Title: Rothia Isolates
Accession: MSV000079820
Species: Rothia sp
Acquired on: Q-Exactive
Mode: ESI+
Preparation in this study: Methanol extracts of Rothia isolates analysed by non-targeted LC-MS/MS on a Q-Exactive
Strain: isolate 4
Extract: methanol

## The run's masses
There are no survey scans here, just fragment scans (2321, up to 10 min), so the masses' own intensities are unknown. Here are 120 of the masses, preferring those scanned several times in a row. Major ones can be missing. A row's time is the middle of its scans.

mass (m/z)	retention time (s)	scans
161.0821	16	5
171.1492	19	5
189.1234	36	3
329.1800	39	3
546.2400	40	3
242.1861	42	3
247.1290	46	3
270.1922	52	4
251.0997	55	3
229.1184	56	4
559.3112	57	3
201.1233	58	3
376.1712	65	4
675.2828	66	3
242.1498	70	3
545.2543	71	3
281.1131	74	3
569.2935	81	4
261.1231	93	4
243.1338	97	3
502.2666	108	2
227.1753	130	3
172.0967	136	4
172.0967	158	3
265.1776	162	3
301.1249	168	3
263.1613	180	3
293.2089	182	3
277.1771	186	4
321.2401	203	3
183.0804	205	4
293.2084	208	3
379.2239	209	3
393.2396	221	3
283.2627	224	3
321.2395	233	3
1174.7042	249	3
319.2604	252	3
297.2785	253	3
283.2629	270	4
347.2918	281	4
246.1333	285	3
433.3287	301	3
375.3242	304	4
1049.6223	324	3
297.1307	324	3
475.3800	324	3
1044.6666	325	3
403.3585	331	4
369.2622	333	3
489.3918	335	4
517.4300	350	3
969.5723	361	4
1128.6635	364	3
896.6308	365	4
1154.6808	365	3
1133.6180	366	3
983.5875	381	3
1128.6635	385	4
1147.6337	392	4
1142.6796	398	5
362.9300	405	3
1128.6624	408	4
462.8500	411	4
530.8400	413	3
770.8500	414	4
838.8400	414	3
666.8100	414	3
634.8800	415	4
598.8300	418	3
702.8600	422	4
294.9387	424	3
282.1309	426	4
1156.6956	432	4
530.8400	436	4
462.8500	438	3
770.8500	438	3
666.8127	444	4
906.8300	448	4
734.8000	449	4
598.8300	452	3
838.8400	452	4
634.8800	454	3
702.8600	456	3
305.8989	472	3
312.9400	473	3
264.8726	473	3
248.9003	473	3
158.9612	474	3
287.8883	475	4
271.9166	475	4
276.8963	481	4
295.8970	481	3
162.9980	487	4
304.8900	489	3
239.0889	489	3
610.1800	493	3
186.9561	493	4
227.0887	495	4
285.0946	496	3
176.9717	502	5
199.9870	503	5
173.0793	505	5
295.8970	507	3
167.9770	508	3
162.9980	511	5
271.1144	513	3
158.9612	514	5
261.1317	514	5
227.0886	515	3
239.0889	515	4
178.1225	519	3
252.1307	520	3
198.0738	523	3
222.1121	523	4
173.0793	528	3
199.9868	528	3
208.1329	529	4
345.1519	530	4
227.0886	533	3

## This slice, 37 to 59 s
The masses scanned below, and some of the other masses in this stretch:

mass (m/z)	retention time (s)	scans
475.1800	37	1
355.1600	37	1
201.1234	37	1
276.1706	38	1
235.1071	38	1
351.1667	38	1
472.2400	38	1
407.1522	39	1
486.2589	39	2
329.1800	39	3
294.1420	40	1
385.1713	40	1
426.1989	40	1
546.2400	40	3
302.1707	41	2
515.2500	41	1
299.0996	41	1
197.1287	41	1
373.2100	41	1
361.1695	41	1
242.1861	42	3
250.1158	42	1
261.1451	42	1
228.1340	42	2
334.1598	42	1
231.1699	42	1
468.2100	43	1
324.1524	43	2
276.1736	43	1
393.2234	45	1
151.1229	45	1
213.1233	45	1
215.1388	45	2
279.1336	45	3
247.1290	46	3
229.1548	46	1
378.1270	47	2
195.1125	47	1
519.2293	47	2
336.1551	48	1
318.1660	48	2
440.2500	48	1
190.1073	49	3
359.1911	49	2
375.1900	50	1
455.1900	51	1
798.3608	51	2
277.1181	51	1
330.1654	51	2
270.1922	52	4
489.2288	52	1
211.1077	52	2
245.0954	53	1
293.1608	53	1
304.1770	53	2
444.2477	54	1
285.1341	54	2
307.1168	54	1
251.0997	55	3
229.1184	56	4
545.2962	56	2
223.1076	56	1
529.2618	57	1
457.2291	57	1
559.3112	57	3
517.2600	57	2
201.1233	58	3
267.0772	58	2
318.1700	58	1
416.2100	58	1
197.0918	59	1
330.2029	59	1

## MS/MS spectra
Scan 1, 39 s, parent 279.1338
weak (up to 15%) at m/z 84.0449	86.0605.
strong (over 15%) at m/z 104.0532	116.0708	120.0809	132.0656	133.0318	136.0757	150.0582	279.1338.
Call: [M+H]+ of C14H18N2O4; a weak lead is NC(Cc1ccccc1)C(=O)N1CC(O)CC1C(=O)O or something close to it. Confidence 0.58. Class: Carboxylic acids and derivatives.
Peak assignments:
  279.1338 C14H19N2O4+ precursor
  136.0757 C8H10NO+
  132.0656 C5H10NO3+
  120.0809 C8H10N+
  116.0708 C5H10NO2+
  86.0605 C4H8NO+
  84.0449 C4H6NO+

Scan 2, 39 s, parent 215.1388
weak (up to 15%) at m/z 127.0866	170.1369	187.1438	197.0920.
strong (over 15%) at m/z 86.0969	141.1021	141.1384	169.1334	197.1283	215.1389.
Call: Composition C10H19N2O3+; not identified further. Confidence 1.00.
Peak assignments:
  215.1389 C10H19N2O3+ precursor
  197.1283 C10H17N2O2+ (loss of H2O)
  187.1438 C9H19N2O2+ (loss of CO)
  169.1334 C9H17N2O+ (loss of CH2O2)
  141.1384 C8H17N2+ (loss of C2H2O3)
  141.1021 C7H13N2O+ (loss of C3H6O2)
  127.0866 C6H11N2O+ (loss of C4H8O2)
  86.0969 C5H12N+

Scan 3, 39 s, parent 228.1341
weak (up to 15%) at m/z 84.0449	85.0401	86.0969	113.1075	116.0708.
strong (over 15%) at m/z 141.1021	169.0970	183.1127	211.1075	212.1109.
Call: Composition C10H18N3O3+; not identified further. Confidence 0.99.
Peak assignments:
  211.1075 C10H15N2O3+ (loss of NH3)
  183.1127 C9H15N2O2+ (loss of CH3NO)
  169.0970 C8H13N2O2+ (loss of C2H5NO)
  141.1021 C7H13N2O+ (loss of C3H5NO2)
  116.0708 C5H10NO2+
  113.1075 C6H13N2+
  86.0969 C5H12N+
  85.0401 C3H5N2O+
  84.0449 C4H6NO+
Possible structures for C10H17N3O3 [M+H]+ (probability):
  18% CC(C)CC1NC(=O)C(CC(N)=O)NC1=O
  15% Cordycedipeptide A, CCC(C)C1NC(=O)C(CC(N)=O)NC1=O
  67% none of these

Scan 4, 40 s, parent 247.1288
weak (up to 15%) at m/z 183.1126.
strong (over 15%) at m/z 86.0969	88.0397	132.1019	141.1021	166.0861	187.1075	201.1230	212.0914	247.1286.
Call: Composition C10H19N2O5+; not identified further. Confidence 1.00. Class: Carboxylic acids and derivatives. Possibly formed in the source.
Peak assignments:
  247.1286 C10H19N2O5+ precursor
  212.0914 C10H14NO4+ (loss of H2O + NH3)
  201.1230 C9H17N2O3+ (loss of CH2O2)
  187.1075 C8H15N2O3+ (loss of C2H4O2)
  183.1126 C9H15N2O2+ (loss of CH2O2 + H2O)
  166.0861 C9H12NO2+
  141.1021 C7H13N2O+
  132.1019 C6H14NO2+
  88.0397 C3H6NO2+
  86.0969 C5H12N+

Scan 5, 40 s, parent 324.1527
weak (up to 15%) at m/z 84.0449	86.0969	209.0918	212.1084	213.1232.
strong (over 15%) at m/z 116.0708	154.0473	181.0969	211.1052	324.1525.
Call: C13H23N3NaO5+; most likely C13H23N3O5 as [M+Na]+. No structure assigned. Another ion of the same compound would help confirm this. Confidence 0.88.
Peak assignments:
  324.1525 C13H23N3NaO5+ precursor
  213.1232 C10H17N2O3+
  211.1052 C8H16N2NaO3+
  209.0918 C10H13N2O3+
  181.0969 C9H13N2O2+
  154.0473 C5H9NNaO3+
  116.0708 C5H10NO2+
  86.0969 C5H12N+
  84.0449 C4H6NO+

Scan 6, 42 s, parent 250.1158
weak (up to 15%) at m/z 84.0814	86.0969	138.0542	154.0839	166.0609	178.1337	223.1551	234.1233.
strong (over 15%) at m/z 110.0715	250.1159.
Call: Composition C10H17N3NaO3+; not identified further. Confidence 0.97. Class: Carboxylic acids and derivatives. Another ion of the same compound would help confirm this.
Peak assignments:
  250.1159 C10H17N3NaO3+ precursor
  166.0609 C7H8N3O2+
  154.0839 C6H13NNaO2+ (loss of C4H4N2O)
  138.0542 C7H8NO2+
  110.0715 C5H8N3+
  86.0969 C5H12N+
  84.0814 C5H10N+

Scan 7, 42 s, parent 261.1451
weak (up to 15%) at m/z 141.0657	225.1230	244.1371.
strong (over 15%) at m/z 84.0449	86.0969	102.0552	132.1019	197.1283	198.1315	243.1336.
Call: C11H21N2O5+; most likely C11H20N2O5 as [M+H]+. No structure assigned. Confidence 0.97. Class: Carboxylic acids and derivatives.
Peak assignments:
  243.1336 C11H19N2O4+ (loss of H2O)
  225.1230 C11H17N2O3+ (loss of 2 H2O)
  197.1283 C10H17N2O2+ (loss of CH2O2 + H2O)
  141.0657 C6H9N2O2+
  132.1019 C6H14NO2+
  102.0552 C4H8NO2+
  86.0969 C5H12N+
  84.0449 C4H6NO+
Possible structures for C11H20N2O5 [M+H]+ (probability):
  43% glutamylisoleucine, CCC(C)C(NC(=O)C(N)CCC(=O)O)C(=O)O
  3% Glu-Leu, CC(C)CC(NC(=O)C(N)CCC(=O)O)C(=O)O
  3% gamma-Glu-Ile, CCC(C)C(NC(=O)CCC(N)C(=O)O)C(=O)O
  51% none of these

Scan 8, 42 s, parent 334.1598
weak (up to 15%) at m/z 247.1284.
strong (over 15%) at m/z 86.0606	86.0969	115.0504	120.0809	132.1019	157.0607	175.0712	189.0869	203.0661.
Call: C13H24N3O7+; most likely C13H23N3O7 as [M+H]+. No structure assigned. Confidence 0.93.
Peak assignments:
  247.1284 C10H19N2O5+ (loss of C3H5NO2)
  203.0661 C7H11N2O5+
  189.0869 C7H13N2O4+
  175.0712 C6H11N2O4+
  157.0607 C6H9N2O3+
  132.1019 C6H14NO2+
  120.0809 C8H10N+
  115.0504 C4H7N2O2+
  86.0969 C5H12N+
  86.0606 C4H8NO+
Possible structures for C13H23N3O7 [M+H]+ (probability):
  8% Ser-Asp-Leu, CC(C)CC(NC(=O)C(CC(=O)O)NC(=O)C(N)CO)C(=O)O
  5% Ser-Asp-Ile, CCC(C)C(NC(=O)C(CC(=O)O)NC(=O)C(N)CO)C(=O)O
  87% none of these

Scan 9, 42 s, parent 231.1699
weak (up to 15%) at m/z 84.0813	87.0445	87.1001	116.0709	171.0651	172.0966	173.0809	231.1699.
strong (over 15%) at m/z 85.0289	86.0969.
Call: C11H23N2O3+; most likely C11H22N2O3 as [M+H]+. No structure assigned. Confidence 0.90. Class: Carboxylic acids and derivatives.
Peak assignments:
  231.1699 C11H23N2O3+ precursor
  116.0709 C5H10NO2+
  87.0445 C4H7O2+
  86.0969 C5H12N+
  85.0289 C4H5O2+
  84.0813 C5H10N+
Possible structures for C11H22N2O3 [M+H]+ (probability):
  11% H-Ile-Val-OH, CCC(C)C(N)C(=O)NC(C(=O)O)C(C)C
  5% Leucylvaline, CC(C)CC(N)C(=O)NC(C(=O)O)C(C)C
  84% none of these

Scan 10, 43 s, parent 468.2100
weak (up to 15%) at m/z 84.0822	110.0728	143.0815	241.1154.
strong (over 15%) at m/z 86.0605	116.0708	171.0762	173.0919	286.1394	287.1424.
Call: Candidate ion formulas, none certain: C23H31N3NaO6+, score 0.14. Fragments with one fitting formula: 173.0919 C7H13N2O3+, 171.0762 C7H11N2O3+, 143.0815 C6H11N2O2+, 116.0708 C5H10NO2+, 86.0605 C4H8NO+.

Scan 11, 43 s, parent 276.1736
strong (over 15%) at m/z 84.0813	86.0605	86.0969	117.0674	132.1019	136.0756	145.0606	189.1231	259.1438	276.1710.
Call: Fragments with one fitting formula: 132.1019 C6H14NO2+, 86.0969 C5H12N+, 86.0605 C4H8NO+, 84.0813 C5H10N+.

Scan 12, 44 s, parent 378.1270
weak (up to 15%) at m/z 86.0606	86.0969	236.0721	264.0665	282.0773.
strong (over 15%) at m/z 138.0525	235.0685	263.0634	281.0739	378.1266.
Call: C15H21N3NaO7+; most likely C15H21N3O7 as [M+Na]+. No structure assigned. Confidence 0.95.
Peak assignments:
  378.1266 C15H21N3NaO7+ precursor
  281.0739 C10H14N2NaO6+ (loss of C5H7NO)
  263.0634 C10H12N2NaO5+
  235.0685 C9H12N2NaO4+
  138.0525 C5H9NNaO2+
  86.0969 C5H12N+
  86.0606 C4H8NO+
Possible structures for C15H21N3O7 [M+Na]+ (probability):
  20% O=C(O)CCC(NC(=O)C1CCC(=O)N1)C(=O)N1CCCC1C(=O)O (in silico)
  80% none of these

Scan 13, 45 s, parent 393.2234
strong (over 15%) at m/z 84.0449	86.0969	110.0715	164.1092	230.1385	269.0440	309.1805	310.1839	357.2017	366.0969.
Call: Tentative composition C17H33N2O8+. Confidence 0.82.
Peak assignments:
  357.2017 C17H29N2O6+ (loss of 2 H2O)
  309.1805 C16H25N2O4+
  230.1385 C11H20NO4+
  86.0969 C5H12N+
  84.0449 C4H6NO+

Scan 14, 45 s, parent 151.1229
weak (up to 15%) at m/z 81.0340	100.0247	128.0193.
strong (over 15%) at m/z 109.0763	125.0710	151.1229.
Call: C9H15N2+; most likely C9H14N2 as [M+H]+. No structure assigned. Confidence 0.80.
Peak assignments:
  151.1229 C9H15N2+ precursor
  109.0763 C6H9N2+ (loss of C3H6)
Possible structures for C9H14N2 [M+H]+ (probability):
  11% 2-isobutyl-3-methylpyrazine, Cc1nccnc1CC(C)C
  89% none of these

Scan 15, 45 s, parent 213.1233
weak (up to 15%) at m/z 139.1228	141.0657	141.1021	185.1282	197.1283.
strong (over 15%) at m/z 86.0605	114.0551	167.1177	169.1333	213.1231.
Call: Composition C10H17N2O3+; not identified further. Confidence 1.00. Class: Carboxylic acids and derivatives.
Peak assignments:
  213.1231 C10H17N2O3+ precursor
  185.1282 C9H17N2O2+ (loss of CO)
  169.1333 C9H17N2O+ (loss of CO2)
  167.1177 C9H15N2O+ (loss of CH2O2)
  141.1021 C7H13N2O+ (loss of C3H4O2)
  141.0657 C6H9N2O2+ (loss of C4H8O)
  139.1228 C8H15N2+ (loss of C2H2O3)
  114.0551 C5H8NO2+ (loss of C5H9NO)
  86.0605 C4H8NO+

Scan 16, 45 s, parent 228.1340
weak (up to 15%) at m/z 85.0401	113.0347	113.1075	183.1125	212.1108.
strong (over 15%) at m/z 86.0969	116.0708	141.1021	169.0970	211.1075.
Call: Composition C10H18N3O3+; not identified further. Confidence 0.99. Class: Carboxylic acids and derivatives.
Peak assignments:
  211.1075 C10H15N2O3+ (loss of NH3)
  183.1125 C9H15N2O2+ (loss of CH3NO)
  169.0970 C8H13N2O2+ (loss of C2H5NO)
  141.1021 C7H13N2O+ (loss of C3H5NO2)
  116.0708 C5H10NO2+
  113.1075 C6H13N2+
  113.0347 C4H5N2O2+
  86.0969 C5H12N+
  85.0401 C3H5N2O+
Possible structures for C10H17N3O3 [M+H]+ (probability):
  18% CC(C)CC1NC(=O)C(CC(N)=O)NC1=O
  15% Cordycedipeptide A, CCC(C)C1NC(=O)C(CC(N)=O)NC1=O
  67% none of these

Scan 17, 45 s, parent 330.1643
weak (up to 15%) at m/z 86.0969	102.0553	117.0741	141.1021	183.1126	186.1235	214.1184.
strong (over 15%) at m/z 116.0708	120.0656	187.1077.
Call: [M+H]+ of C14H23N3O6; probably Val-Asp-Pro, CC(C)C(N)C(=O)NC(CC(=O)O)C(=O)N1CCCC1C(=O)O or a near isomer. Confidence 0.71. Class: Carboxylic acids and derivatives.
Peak assignments:
  214.1184 C9H16N3O3+
  187.1077 C8H15N2O3+
  186.1235 C8H16N3O2+
  183.1126 C9H15N2O2+
  141.1021 C7H13N2O+
  120.0656 C4H10NO3+
  116.0708 C5H10NO2+
  102.0553 C4H8NO2+
  86.0969 C5H12N+

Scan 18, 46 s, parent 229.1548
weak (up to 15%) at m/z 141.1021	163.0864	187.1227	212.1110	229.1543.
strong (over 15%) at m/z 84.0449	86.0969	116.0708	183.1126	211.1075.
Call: C11H21N2O3+; most likely C11H20N2O3 as [M+H]+. No structure assigned. Confidence 0.95. Class: Carboxylic acids and derivatives.
Peak assignments:
  229.1543 C11H21N2O3+ precursor
  183.1126 C9H15N2O2+ (loss of C2H6O)
  163.0864 C9H11N2O+
  141.1021 C7H13N2O+ (loss of C4H8O2)
  116.0708 C5H10NO2+
  86.0969 C5H12N+
  84.0449 C4H6NO+

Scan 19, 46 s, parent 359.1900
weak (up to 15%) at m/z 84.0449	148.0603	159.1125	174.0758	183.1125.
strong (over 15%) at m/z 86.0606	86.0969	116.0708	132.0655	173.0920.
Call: Fragments with one fitting formula: 173.0920 C7H13N2O3+, 159.1125 C7H15N2O2+, 132.0655 C5H10NO3+, 116.0708 C5H10NO2+, 86.0969 C5H12N+, 86.0606 C4H8NO+, 84.0449 C4H6NO+.

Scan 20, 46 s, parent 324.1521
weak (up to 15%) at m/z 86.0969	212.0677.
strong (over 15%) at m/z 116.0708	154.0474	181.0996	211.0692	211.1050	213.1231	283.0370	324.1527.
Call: C13H23N3NaO5+; most likely C13H23N3O5 as [M+Na]+. No structure assigned. Confidence 0.82. Class: Carboxylic acids and derivatives. Another ion of the same compound would help confirm this.
Peak assignments:
  324.1527 C13H23N3NaO5+ precursor
  213.1231 C10H17N2O3+
  211.1050 C8H16N2NaO3+
  211.0692 C7H12N2NaO4+
  154.0474 C5H9NNaO3+
  116.0708 C5H10NO2+
  86.0969 C5H12N+

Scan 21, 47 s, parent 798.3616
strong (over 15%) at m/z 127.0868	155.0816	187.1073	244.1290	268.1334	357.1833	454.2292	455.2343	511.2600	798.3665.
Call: C33H52N9O14+; most likely C33H51N9O14 as [M+H]+. No structure assigned. Confidence 0.75.
Peak assignments:
  798.3665 C33H52N9O14+ precursor
  268.1334 C17H18NO2+
  244.1290 C10H18N3O4+
  187.1073 C8H15N2O3+
  155.0816 C7H11N2O2+
  127.0868 C6H11N2O+

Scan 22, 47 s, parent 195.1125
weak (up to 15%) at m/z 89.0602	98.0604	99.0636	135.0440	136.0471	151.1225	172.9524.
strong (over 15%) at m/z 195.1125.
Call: Composition C10H15N2O2+; not identified further. Confidence 1.00.
Peak assignments:
  195.1125 C10H15N2O2+ precursor
  151.1225 C9H15N2+ (loss of CO2)
  135.0440 C8H7O2+ (loss of C2H8N2)
  98.0604 C5H8NO+ (loss of C5H7NO)

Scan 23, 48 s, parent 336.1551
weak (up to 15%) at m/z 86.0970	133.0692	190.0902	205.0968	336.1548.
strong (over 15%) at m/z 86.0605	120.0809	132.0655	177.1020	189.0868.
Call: C16H22N3O5+; most likely C16H21N3O5 as [M+H]+. No structure assigned. Confidence 0.99.
Peak assignments:
  336.1548 C16H22N3O5+ precursor
  205.0968 C11H13N2O2+
  189.0868 C7H13N2O4+
  177.1020 C10H13N2O+
  132.0655 C5H10NO3+
  120.0809 C8H10N+
  86.0970 C5H12N+
  86.0605 C4H8NO+
Possible structures for C16H21N3O5 [M+H]+ (probability):
  21% NC(Cc1ccccc1)C(=O)NCC(=O)N1CC(O)CC1C(=O)O (in silico)
  79% none of these

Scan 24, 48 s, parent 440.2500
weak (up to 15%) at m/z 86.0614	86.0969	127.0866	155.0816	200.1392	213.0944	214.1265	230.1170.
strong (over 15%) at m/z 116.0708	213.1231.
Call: C20H34N5O6+; most likely C20H33N5O6 as [M+H]+. No structure assigned. Confidence 0.80. Class: Polypeptides.
Peak assignments:
  230.1170 C14H16NO2+
  213.1231 C10H17N2O3+
  200.1392 C9H18N3O2+
  155.0816 C7H11N2O2+
  127.0866 C6H11N2O+
  116.0708 C5H10NO2+
  86.0969 C5H12N+
Possible structures for C20H33N5O6 [M+H]+ (probability):
  13% CCC(C)C(NC(=O)C(N)CC(N)=O)C(=O)N1CCCC1C(=O)N1CCCC1C(=O)O (in silico)
  87% none of these

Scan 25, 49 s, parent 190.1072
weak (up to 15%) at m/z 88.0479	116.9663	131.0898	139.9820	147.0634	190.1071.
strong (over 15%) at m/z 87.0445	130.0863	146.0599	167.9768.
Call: Composition C8H16NO4+; not identified further. Confidence 1.00.
Peak assignments:
  190.1071 C8H16NO4+ precursor
  130.0863 C6H12NO2+ (loss of C2H4O2)
  87.0445 C4H7O2+

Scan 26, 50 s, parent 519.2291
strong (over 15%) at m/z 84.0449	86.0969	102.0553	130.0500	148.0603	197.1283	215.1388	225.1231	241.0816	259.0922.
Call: C21H35N4O11+; most likely C21H34N4O11 as [M+H]+. No structure assigned. Confidence 1.00. Class: Polypeptides.
Peak assignments:
  259.0922 C10H15N2O6+
  241.0816 C10H13N2O5+
  225.1231 C11H17N2O3+
  215.1388 C10H19N2O3+
  197.1283 C10H17N2O2+
  148.0603 C5H10NO4+
  130.0500 C5H8NO3+
  102.0553 C4H8NO2+
  86.0969 C5H12N+
  84.0449 C4H6NO+
Possible structures for C21H34N4O11 [M+H]+ (probability):
  15% CC(C)CC(NC(=O)C(N)CCC(=O)O)C(=O)NC(CCC(=O)O)C(=O)NC(CCC(=O)O)C(=O)O (in silico)
  85% none of these

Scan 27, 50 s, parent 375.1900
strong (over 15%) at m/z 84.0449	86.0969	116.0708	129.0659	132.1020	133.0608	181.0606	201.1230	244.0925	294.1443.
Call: Fragments with one fitting formula: 132.1020 C6H14NO2+, 129.0659 C5H9N2O2+, 116.0708 C5H10NO2+, 86.0969 C5H12N+, 84.0449 C4H6NO+.

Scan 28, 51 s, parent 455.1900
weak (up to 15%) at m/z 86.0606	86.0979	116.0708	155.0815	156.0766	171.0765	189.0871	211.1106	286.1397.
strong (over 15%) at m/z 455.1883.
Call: Fragments with one fitting formula: 171.0765 C7H11N2O3+, 156.0766 C6H10N3O2+, 155.0815 C7H11N2O2+, 116.0708 C5H10NO2+, 86.0606 C4H8NO+.

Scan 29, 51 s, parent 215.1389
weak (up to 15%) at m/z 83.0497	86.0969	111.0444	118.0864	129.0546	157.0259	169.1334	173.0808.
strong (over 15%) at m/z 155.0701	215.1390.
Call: C10H19N2O3+; most likely C10H18N2O3 as [M+H]+. No structure assigned. Confidence 0.84. Class: Carboxylic acids and derivatives.
Peak assignments:
  215.1390 C10H19N2O3+ precursor
  169.1334 C9H17N2O+ (loss of CH2O2)
  155.0701 C8H11O3+ (loss of C2H8N2)
  129.0546 C6H9O3+ (loss of C4H10N2)
  118.0864 C5H12NO2+ (loss of C5H7NO)
  111.0444 C6H7O2+
  86.0969 C5H12N+
  83.0497 C5H7O+

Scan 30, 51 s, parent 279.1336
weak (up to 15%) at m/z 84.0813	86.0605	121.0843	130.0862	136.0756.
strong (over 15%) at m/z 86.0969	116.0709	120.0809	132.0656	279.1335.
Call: [M+H]+ of C14H18N2O4; a weak lead is NC(Cc1ccccc1)C(=O)N1CC(O)CC1C(=O)O or something close to it. Confidence 0.57. Class: Carboxylic acids and derivatives.
Peak assignments:
  279.1335 C14H19N2O4+ precursor
  136.0756 C8H10NO+
  132.0656 C5H10NO3+
  130.0862 C6H12NO2+
  120.0809 C8H10N+
  116.0709 C5H10NO2+
  86.0969 C5H12N+
  86.0605 C4H8NO+
  84.0813 C5H10N+

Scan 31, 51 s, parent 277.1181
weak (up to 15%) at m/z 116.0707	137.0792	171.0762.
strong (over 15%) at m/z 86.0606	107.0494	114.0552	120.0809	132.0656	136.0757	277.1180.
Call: [M+H]+ of C14H16N2O4; a weak lead is cyclo(3-Hydroxy-Pro-Tyr), O=C1NC(Cc2ccc(O)cc2)C(=O)N2CC(O)CC12 or something close to it. Confidence 0.58. Class: Carboxylic acids and derivatives.
Peak assignments:
  277.1180 C14H17N2O4+ precursor
  171.0762 C7H11N2O3+
  136.0757 C8H10NO+
  132.0656 C5H10NO3+
  120.0809 C8H10N+
  116.0707 C5H10NO2+
  114.0552 C5H8NO2+
  107.0494 C7H7O+
  86.0606 C4H8NO+

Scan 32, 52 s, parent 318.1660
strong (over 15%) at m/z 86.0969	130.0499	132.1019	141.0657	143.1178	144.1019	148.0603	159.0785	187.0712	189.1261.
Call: C13H24N3O6+; most likely C13H23N3O6 as [M+H]+. No structure assigned. Confidence 0.95.
Peak assignments:
  189.1261 C11H15N3+•
  187.0712 C7H11N2O4+
  159.0785 C9H9N3+•
  148.0603 C5H10NO4+
  144.1019 C7H14NO2+
  143.1178 C7H15N2O+
  141.0657 C6H9N2O2+
  132.1019 C6H14NO2+
  130.0499 C5H8NO3+
  86.0969 C5H12N+

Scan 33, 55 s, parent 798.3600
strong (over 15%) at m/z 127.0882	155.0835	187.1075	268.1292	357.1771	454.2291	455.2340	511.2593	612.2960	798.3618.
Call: C33H52N9O14+; most likely C33H51N9O14 as [M+H]+. No structure assigned. Confidence 0.75.
Peak assignments:
  798.3618 C33H52N9O14+ precursor
  268.1292 C12H18N3O4+
  187.1075 C8H15N2O3+

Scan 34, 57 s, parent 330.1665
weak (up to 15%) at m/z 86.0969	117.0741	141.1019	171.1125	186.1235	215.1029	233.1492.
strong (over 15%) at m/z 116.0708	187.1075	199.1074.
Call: Fragments with one fitting formula: 141.1019 C7H13N2O+, 116.0708 C5H10NO2+, 86.0969 C5H12N+.

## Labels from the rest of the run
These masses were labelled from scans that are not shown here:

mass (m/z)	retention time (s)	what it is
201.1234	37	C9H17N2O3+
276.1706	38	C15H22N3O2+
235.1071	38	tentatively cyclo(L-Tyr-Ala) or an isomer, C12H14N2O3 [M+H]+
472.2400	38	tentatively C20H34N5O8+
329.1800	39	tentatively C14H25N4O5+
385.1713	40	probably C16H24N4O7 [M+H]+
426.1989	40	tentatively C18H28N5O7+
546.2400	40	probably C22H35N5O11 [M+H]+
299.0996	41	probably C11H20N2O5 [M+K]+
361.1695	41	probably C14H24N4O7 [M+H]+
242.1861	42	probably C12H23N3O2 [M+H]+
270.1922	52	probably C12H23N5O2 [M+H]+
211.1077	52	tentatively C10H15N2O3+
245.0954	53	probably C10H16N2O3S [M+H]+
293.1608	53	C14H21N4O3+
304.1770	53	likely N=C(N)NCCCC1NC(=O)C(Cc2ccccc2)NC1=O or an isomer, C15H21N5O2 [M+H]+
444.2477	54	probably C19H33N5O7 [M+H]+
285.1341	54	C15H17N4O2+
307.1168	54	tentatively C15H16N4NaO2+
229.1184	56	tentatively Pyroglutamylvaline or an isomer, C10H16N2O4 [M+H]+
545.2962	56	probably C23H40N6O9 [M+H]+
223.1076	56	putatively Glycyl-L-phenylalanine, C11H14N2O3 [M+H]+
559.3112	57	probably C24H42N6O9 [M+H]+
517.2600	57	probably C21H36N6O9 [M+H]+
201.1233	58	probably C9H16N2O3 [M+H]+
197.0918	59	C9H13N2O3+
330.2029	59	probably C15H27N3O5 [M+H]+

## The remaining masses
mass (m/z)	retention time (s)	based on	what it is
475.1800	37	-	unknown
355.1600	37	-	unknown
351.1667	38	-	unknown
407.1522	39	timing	probably [M+Na]+ of the molecule that gives 385.1713 (C16H24N4O7)
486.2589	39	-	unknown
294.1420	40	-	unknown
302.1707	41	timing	probably [M+H]+ of the molecule that gives 324.1524 (C13H23N3O5)
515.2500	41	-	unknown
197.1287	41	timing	probably [M+H-H2O]+ of the molecule that gives 215.1388 (C10H18N2O3)
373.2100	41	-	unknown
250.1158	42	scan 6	probably C10H17N3NaO3+
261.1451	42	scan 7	probably C11H20N2O5 [M+H]+
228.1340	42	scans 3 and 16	C10H18N3O3+
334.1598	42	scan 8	probably C13H23N3O7 [M+H]+
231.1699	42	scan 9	probably C11H22N2O3 [M+H]+
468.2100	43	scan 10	unknown
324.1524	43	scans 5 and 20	probably C13H23N3O5 [M+Na]+
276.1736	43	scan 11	unknown
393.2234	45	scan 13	tentatively C17H33N2O8+
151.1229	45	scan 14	probably C9H14N2 [M+H]+
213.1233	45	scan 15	C10H17N2O3+
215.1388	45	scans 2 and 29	probably C10H18N2O3 [M+H]+
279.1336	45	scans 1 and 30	tentatively NC(Cc1ccccc1)C(=O)N1CC(O)CC1C(=O)O or an isomer, C14H18N2O4 [M+H]+
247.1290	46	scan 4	C10H19N2O5+
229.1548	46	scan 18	probably C11H20N2O3 [M+H]+
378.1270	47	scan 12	probably C15H21N3O7 [M+Na]+
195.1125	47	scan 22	C10H15N2O2+
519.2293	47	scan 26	probably C21H34N4O11 [M+H]+
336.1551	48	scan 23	probably C16H21N3O5 [M+H]+
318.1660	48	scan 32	probably C13H23N3O6 [M+H]+
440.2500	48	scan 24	probably C20H33N5O6 [M+H]+
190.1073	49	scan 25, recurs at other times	C8H16NO4+ (perhaps background, or a peak's tail)
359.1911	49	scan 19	unknown
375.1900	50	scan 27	unknown
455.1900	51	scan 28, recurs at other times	unknown (perhaps background, or a peak's tail)
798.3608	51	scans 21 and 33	probably C33H51N9O14 [M+H]+
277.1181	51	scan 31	tentatively cyclo(3-Hydroxy-Pro-Tyr) or an isomer, C14H16N2O4 [M+H]+
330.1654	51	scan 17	likely Val-Asp-Pro or an isomer, C14H23N3O6 [M+H]+
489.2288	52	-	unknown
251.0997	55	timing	probably [M+Na]+ of the molecule that gives 229.1184 (tentatively Pyroglutamylvaline or an isomer)
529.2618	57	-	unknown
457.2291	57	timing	probably [2M+H]+ of the molecule that gives 229.1184 (tentatively Pyroglutamylvaline or an isomer)
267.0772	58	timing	probably [M+Na]+ of the molecule that gives 245.0954 (C10H16N2O3S)
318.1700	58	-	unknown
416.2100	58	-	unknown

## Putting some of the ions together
- At 40 s, 2 masses probably come from one molecule, C16H24N4O7: 385.1713 [M+H]+ and 407.1522 [M+Na]+.
- At 43 s, 2 masses probably come from one molecule, C13H23N3O5: 324.1524 [M+Na]+ and 302.1707 [M+H]+.
- At 45 s, 2 masses probably come from one molecule, C10H18N2O3: 215.1388 [M+H]+ and 197.1287 [M+H-H2O]+.
- At 53 s, 2 masses probably come from one molecule, C10H16N2O3S: 245.0954 [M+H]+ and 267.0772 [M+Na]+.
- At 56 s, 3 masses probably come from one molecule, tentatively Pyroglutamylvaline or an isomer (C10H16N2O4): 229.1184 [M+H]+, 251.0997 [M+Na]+ and 457.2291 [2M+H]+.